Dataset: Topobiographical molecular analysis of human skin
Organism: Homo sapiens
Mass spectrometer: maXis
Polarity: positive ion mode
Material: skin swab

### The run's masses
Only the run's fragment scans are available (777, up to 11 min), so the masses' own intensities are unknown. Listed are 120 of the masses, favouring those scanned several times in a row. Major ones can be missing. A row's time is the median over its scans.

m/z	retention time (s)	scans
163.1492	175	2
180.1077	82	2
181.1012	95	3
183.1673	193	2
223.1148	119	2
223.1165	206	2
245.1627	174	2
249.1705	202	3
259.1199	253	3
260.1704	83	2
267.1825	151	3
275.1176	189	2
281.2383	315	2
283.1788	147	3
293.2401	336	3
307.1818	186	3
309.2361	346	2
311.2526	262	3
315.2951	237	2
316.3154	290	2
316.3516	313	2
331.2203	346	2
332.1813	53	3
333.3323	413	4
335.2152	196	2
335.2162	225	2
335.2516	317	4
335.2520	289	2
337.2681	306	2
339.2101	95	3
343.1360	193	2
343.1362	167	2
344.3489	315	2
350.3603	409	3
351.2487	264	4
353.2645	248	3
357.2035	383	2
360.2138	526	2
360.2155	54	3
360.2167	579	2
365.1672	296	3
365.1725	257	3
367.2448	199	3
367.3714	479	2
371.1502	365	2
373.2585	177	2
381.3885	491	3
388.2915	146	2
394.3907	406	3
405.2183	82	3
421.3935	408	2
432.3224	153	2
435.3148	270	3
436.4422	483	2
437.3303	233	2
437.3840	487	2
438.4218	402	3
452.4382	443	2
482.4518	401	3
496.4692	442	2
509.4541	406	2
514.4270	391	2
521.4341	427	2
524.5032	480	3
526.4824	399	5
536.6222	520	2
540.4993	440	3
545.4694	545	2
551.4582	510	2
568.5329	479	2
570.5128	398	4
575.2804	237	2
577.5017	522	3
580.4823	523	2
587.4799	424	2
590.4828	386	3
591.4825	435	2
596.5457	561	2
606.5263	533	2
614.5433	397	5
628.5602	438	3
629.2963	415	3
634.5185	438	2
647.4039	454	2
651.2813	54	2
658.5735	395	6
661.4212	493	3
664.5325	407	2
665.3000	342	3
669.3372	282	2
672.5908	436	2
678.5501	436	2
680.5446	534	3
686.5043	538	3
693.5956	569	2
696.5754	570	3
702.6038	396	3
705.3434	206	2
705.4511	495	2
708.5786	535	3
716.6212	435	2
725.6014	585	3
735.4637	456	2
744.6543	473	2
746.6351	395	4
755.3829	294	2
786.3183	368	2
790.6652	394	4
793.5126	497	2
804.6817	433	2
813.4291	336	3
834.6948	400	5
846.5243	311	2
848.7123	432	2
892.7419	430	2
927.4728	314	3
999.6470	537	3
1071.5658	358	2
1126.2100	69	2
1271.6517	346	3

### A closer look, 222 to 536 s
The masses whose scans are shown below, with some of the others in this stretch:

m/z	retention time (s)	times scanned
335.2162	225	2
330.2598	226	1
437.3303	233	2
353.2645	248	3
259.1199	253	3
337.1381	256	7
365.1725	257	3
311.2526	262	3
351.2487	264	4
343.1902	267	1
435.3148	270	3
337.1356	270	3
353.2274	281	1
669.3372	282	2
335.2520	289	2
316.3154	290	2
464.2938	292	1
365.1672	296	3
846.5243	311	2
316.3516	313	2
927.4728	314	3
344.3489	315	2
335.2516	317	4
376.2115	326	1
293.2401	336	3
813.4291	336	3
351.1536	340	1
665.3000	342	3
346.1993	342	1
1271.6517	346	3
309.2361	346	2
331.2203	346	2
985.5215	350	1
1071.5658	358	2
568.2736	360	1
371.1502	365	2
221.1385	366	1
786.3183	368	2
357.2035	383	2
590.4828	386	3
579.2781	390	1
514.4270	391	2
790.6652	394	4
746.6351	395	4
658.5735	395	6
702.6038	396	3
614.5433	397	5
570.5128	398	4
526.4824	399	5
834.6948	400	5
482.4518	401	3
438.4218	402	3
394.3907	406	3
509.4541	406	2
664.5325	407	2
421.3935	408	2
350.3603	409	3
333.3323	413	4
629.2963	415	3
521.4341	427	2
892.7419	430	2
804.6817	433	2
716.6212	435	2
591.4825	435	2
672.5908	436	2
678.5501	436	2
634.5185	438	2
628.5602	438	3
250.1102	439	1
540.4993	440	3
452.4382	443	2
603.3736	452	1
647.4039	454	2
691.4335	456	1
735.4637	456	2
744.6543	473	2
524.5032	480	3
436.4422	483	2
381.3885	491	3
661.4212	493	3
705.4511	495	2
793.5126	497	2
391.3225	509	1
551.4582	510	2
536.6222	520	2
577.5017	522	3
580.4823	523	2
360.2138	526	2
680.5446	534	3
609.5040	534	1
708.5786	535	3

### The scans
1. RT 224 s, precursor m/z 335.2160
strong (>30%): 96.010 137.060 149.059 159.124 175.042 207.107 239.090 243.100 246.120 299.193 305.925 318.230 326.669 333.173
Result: Tentative composition C18H32NaO4+. Another ion of the same compound would help confirm this.

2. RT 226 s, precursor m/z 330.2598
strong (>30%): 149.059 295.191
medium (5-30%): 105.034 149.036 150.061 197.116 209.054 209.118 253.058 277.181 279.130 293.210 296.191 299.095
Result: Tentative composition C18H36NO4+. This scan alone may not settle the call. Much of the strong signal is not assigned to this ion.

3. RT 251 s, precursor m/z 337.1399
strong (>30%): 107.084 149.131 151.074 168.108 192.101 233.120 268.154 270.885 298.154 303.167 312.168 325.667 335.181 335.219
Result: Tentative composition C19H22NaO4+. Another ion of the same compound would help confirm this.

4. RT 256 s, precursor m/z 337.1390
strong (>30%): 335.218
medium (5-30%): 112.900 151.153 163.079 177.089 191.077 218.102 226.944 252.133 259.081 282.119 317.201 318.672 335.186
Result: Tentative composition C19H22NaO4+. Another ion of the same compound would help confirm this.

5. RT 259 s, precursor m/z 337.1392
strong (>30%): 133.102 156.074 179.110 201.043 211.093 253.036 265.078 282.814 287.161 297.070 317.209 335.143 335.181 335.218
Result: Tentative composition C19H22NaO4+. Another ion of the same compound would help confirm this.

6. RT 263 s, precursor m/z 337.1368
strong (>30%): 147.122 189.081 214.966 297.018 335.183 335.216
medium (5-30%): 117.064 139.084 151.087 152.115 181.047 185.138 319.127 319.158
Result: Tentative composition C16H21N2O6+. The call may need more than this one scan.

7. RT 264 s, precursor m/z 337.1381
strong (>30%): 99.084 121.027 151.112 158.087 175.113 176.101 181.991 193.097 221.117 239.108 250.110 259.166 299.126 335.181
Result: Tentative composition C19H22NaO4+. Another ion of the same compound would help confirm this.

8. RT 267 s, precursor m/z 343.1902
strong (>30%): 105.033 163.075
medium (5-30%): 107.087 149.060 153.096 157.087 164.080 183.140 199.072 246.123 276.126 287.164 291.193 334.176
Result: Tentative composition C21H27O4+. (p = 0.62).
Annotated peaks: m/z 105.033 C7H5O+; m/z 107.087 C8H11+; m/z 149.060 C9H9O2+; m/z 157.087 C8H13O3+; m/z 163.075 C10H11O2+; m/z 287.164 C18H23O3+

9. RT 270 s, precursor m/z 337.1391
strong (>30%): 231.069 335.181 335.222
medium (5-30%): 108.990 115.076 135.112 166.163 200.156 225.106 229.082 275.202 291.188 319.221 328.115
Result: Tentative composition C19H22NaO4+. Another ion of the same compound would help confirm this.

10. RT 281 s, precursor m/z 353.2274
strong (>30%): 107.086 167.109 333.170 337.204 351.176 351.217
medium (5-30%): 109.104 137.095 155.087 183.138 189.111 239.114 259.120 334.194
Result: Tentative composition C18H34NaO5+. Another ion of the same compound would help confirm this.

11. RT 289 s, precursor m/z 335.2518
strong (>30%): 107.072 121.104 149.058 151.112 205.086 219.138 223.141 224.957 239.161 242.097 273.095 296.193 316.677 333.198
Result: Tentative composition C19H36NaO3+. Another ion of the same compound would help confirm this.

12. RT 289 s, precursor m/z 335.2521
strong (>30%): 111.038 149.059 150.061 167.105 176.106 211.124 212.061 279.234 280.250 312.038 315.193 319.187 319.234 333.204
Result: Tentative composition C19H36NaO3+. Another ion of the same compound would help confirm this.

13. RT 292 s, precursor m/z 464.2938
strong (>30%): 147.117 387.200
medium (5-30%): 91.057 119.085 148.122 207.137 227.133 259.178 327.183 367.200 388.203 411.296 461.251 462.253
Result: Tentatively Bilastine, CCOCCn1c(C2CCN(CCc3ccc(C(C)(C)C(=O)O)cc3)CC2)nc2ccccc21 (C28H37N3O3, [M+H]+). (p = 0.57).
Annotated peaks: m/z 119.085 C9H11+; m/z 147.117 C11H15+; m/z 207.137 C13H19O2+; m/z 259.178 C16H23N2O+; m/z 387.200 C25H27N2O2+
Chance of each structure for C28H37N3O3 [M+H]+: Bilastine, CCOCCn1c(C2CCN(CCc3ccc(C(C)(C)C(=O)O)cc3)CC2)nc2ccccc21 (0.57); something else (0.43)

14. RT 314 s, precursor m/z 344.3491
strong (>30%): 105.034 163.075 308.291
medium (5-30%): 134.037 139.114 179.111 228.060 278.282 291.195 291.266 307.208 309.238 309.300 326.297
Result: Tentative composition C21H46NO2+. This scan alone may not settle the call.

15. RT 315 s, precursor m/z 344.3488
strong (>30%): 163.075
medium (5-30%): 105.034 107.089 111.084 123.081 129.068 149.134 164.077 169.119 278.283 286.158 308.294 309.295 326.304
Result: Tentative composition C21H46NO2+. This scan alone may not settle the call.

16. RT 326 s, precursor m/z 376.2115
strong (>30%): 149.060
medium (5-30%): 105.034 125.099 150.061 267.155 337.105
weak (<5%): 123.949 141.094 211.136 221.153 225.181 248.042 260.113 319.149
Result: Tentative composition C21H30NO5+. This scan alone may not settle the call. (p = 0.67).
Annotated peaks: m/z 105.034 C7H5O+; m/z 149.060 C9H9O2+; m/z 221.153 C14H21O2+; m/z 267.155 C15H23O4+; m/z 319.149 C18H23O5+

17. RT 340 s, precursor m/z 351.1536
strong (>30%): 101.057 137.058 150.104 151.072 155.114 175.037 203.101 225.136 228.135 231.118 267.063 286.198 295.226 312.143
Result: Tentative composition C20H24NaO4+. Another ion of the same compound would help confirm this.

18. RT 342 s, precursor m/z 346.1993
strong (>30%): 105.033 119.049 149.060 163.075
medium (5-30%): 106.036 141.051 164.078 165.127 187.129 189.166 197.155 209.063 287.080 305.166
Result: Tentative composition C20H28NO4+. This scan alone may not settle the call. (p = 0.61).
Annotated peaks: m/z 105.033 C7H5O+; m/z 119.049 C8H7O+; m/z 149.060 C9H9O2+; m/z 163.075 C10H11O2+; m/z 165.127 C11H17O+; m/z 197.155 C12H21O2+

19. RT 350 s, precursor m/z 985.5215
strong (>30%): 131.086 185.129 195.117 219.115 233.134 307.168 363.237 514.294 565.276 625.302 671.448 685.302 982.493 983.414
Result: Tentative composition C51H78NaO17+. Another ion of the same compound would help confirm this. (p = 0.71).
Annotated peaks: m/z 131.086 C10H11+; m/z 195.117 C15H15+; m/z 233.134 C18H17+; m/z 363.237 C18H35O7+

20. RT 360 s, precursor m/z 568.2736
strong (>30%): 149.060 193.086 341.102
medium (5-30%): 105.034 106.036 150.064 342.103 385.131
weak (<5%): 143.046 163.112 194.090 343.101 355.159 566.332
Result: Tentative composition C28H42NO11+. (p = 0.56).
Annotated peaks: m/z 105.034 C7H5O+; m/z 149.060 C9H9O2+; m/z 193.086 C11H13O3+; m/z 341.102 C12H21O11+

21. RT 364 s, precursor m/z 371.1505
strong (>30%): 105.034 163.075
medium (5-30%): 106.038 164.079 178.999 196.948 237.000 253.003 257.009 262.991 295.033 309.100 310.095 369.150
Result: Tentative composition C21H23O6+. This scan alone may not settle the call. (p = 0.83).
Annotated peaks: m/z 105.034 C7H5O+; m/z 163.075 C10H11O2+

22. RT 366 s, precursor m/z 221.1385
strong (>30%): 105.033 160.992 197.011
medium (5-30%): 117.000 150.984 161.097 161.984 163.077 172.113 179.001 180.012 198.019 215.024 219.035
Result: Tentative composition C10H21O5+. Possibly formed in the source. Much of the strong signal is not assigned to this ion.

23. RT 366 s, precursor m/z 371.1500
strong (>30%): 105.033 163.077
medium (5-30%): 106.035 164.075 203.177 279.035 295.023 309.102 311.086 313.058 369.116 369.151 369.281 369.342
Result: The ion is C21H23O6+.

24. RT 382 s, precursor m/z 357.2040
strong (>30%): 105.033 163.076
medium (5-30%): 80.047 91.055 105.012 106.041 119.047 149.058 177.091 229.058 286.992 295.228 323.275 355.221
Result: The ion is C22H29O4+. This scan alone may not settle the call. (p = 0.91).
Annotated peaks: m/z 91.055 C7H7+; m/z 105.033 C7H5O+; m/z 119.047 C8H7O+; m/z 149.058 C9H9O2+; m/z 163.076 C10H11O2+; m/z 177.091 C11H13O2+

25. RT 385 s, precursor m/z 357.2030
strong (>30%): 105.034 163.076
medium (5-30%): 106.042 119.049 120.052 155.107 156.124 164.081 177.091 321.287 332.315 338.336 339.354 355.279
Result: Tentative composition C22H29O4+. This scan alone may not settle the call. (p = 0.88).
Annotated peaks: m/z 105.034 C7H5O+; m/z 119.049 C8H7O+; m/z 155.107 C9H15O2+; m/z 163.076 C10H11O2+; m/z 177.091 C11H13O2+

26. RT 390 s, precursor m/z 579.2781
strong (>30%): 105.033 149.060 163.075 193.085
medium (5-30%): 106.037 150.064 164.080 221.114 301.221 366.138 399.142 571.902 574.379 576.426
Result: Tentative composition C30H43O11+. (p = 0.61).
Annotated peaks: m/z 105.033 C7H5O+; m/z 149.060 C9H9O2+; m/z 163.075 C10H11O2+; m/z 193.085 C11H13O3+; m/z 221.114 C13H17O3+
Chance of each structure for C30H42O11 [M+H]+: O=C(OCCOCCOCCOCCOCCOCCOCCOCCOC(=O)c1ccccc1)c1ccccc1 (0.22); something else (0.78)

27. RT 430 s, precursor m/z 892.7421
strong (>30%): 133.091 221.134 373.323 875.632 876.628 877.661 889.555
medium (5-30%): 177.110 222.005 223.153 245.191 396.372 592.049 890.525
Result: Tentative composition C57H98NO6+. This scan alone may not settle the call.

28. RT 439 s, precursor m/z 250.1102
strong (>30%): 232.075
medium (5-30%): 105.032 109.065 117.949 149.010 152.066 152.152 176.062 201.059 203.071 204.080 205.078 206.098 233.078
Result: Reads as metal adduct ion. This scan alone may not settle the call. (p = 0.72)

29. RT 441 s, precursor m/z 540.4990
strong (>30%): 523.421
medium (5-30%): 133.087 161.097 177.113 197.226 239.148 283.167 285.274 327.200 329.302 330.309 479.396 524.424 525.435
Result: Tentative composition C33H66NO4+. Much of the strong signal is not assigned to this ion.

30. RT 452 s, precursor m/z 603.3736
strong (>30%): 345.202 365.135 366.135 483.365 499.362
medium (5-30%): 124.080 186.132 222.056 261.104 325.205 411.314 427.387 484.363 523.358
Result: Tentative composition C28H59O11S+. Another ion of the same compound would help confirm this.

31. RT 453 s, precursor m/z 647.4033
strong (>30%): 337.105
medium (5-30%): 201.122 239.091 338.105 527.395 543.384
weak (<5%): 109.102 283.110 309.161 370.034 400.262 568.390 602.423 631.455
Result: Tentative composition C30H63O12S+. Another ion of the same compound would help confirm this.

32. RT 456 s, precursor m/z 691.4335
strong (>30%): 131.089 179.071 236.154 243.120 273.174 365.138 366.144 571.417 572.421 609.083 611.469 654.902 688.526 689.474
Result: Tentative composition C34H68KO11+. Another ion of the same compound would help confirm this.

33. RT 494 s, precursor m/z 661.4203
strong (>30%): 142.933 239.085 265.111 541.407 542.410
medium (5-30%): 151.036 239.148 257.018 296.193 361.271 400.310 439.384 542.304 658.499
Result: Tentative composition C31H65O12S+. Another ion of the same compound would help confirm this.

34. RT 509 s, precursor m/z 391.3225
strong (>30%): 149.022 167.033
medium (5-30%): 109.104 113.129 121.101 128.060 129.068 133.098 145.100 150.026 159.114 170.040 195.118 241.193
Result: Tentative composition C25H43O3+. The call may need more than this one scan.

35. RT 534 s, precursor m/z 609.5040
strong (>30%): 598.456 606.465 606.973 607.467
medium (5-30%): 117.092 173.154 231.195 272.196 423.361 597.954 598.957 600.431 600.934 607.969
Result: Tentative composition C32H69N2O8+. Another ion of the same compound would help confirm this. Much of the strong signal is not assigned to this ion.

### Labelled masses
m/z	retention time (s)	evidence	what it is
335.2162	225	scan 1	tentatively C18H32NaO4+
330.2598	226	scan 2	tentatively C18H36NO4+ (the spectrum may be mixed)
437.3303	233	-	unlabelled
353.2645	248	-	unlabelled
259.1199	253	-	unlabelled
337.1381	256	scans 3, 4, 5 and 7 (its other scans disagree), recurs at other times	tentatively C19H22NaO4+ (perhaps background, or a peak's tail)
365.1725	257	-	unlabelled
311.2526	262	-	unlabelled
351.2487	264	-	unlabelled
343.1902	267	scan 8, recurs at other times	tentatively C21H27O4+ (perhaps background, or a peak's tail)
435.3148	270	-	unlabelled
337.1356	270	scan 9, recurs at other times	tentatively C19H22NaO4+ (perhaps background, or a peak's tail)
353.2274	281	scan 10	tentatively C18H34NaO5+
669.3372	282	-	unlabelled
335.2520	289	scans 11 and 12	tentatively C19H36NaO3+
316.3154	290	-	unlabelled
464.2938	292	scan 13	tentatively Bilastine, C28H37N3O3 [M+H]+
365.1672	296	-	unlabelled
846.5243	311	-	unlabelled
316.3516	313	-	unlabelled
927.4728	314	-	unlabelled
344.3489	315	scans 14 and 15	tentatively C21H46NO2+
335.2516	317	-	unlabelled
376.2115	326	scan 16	tentatively C21H30NO5+
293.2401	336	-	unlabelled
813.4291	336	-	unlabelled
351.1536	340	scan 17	tentatively C20H24NaO4+
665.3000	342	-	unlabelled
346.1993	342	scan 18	tentatively C20H28NO4+
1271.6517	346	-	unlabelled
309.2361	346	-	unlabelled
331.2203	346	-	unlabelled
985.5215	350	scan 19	tentatively C51H78NaO17+
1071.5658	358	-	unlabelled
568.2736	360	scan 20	tentatively C28H42NO11+
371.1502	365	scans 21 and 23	tentatively C21H23O6+
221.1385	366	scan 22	tentatively C10H21O5+ (the spectrum may be mixed)
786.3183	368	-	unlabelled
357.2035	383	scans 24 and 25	probably C22H29O4+
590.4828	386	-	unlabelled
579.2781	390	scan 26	tentatively C30H43O11+
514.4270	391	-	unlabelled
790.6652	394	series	probably an ethoxylated polymer, one of a series with steps of C2H4O
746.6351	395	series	probably an ethoxylated polymer, one of a series with steps of C2H4O
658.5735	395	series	probably an ethoxylated polymer, one of a series with steps of C2H4O
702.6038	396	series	probably an ethoxylated polymer, one of a series with steps of C2H4O
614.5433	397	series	probably an ethoxylated polymer, one of a series with steps of C2H4O
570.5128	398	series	probably an ethoxylated polymer, one of a series with steps of C2H4O
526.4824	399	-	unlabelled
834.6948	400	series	probably an ethoxylated polymer, one of a series with steps of C2H4O
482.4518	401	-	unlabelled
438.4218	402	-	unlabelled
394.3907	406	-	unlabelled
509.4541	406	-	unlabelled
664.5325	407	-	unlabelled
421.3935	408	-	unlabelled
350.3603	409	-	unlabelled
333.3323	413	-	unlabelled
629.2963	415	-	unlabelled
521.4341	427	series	probably an ethoxylated polymer, one of a series with steps of C2H4O
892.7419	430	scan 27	tentatively C57H98NO6+, in a PEG-type series, so probably a contaminant
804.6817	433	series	probably an ethoxylated polymer, one of a series with steps of C2H4O
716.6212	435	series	probably an ethoxylated polymer, one of a series with steps of C2H4O
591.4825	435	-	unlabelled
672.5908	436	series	probably an ethoxylated polymer, one of a series with steps of C2H4O
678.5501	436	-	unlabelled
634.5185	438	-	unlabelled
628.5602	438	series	probably an ethoxylated polymer, one of a series with steps of C2H4O
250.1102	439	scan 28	probably a metal adduct ion
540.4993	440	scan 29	tentatively C33H66NO4+ (the spectrum may be mixed)
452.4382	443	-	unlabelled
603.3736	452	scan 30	tentatively C28H59O11S+
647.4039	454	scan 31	tentatively C30H63O12S+
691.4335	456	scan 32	tentatively C34H68KO11+
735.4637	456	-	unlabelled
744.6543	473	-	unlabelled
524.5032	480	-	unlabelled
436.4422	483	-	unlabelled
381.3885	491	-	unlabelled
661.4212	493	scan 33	tentatively C31H65O12S+
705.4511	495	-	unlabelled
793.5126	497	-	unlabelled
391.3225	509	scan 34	tentatively C25H43O3+
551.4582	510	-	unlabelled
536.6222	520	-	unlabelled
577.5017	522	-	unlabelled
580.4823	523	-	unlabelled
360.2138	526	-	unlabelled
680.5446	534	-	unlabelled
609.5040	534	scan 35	tentatively C32H69N2O8+ (the spectrum may be mixed)
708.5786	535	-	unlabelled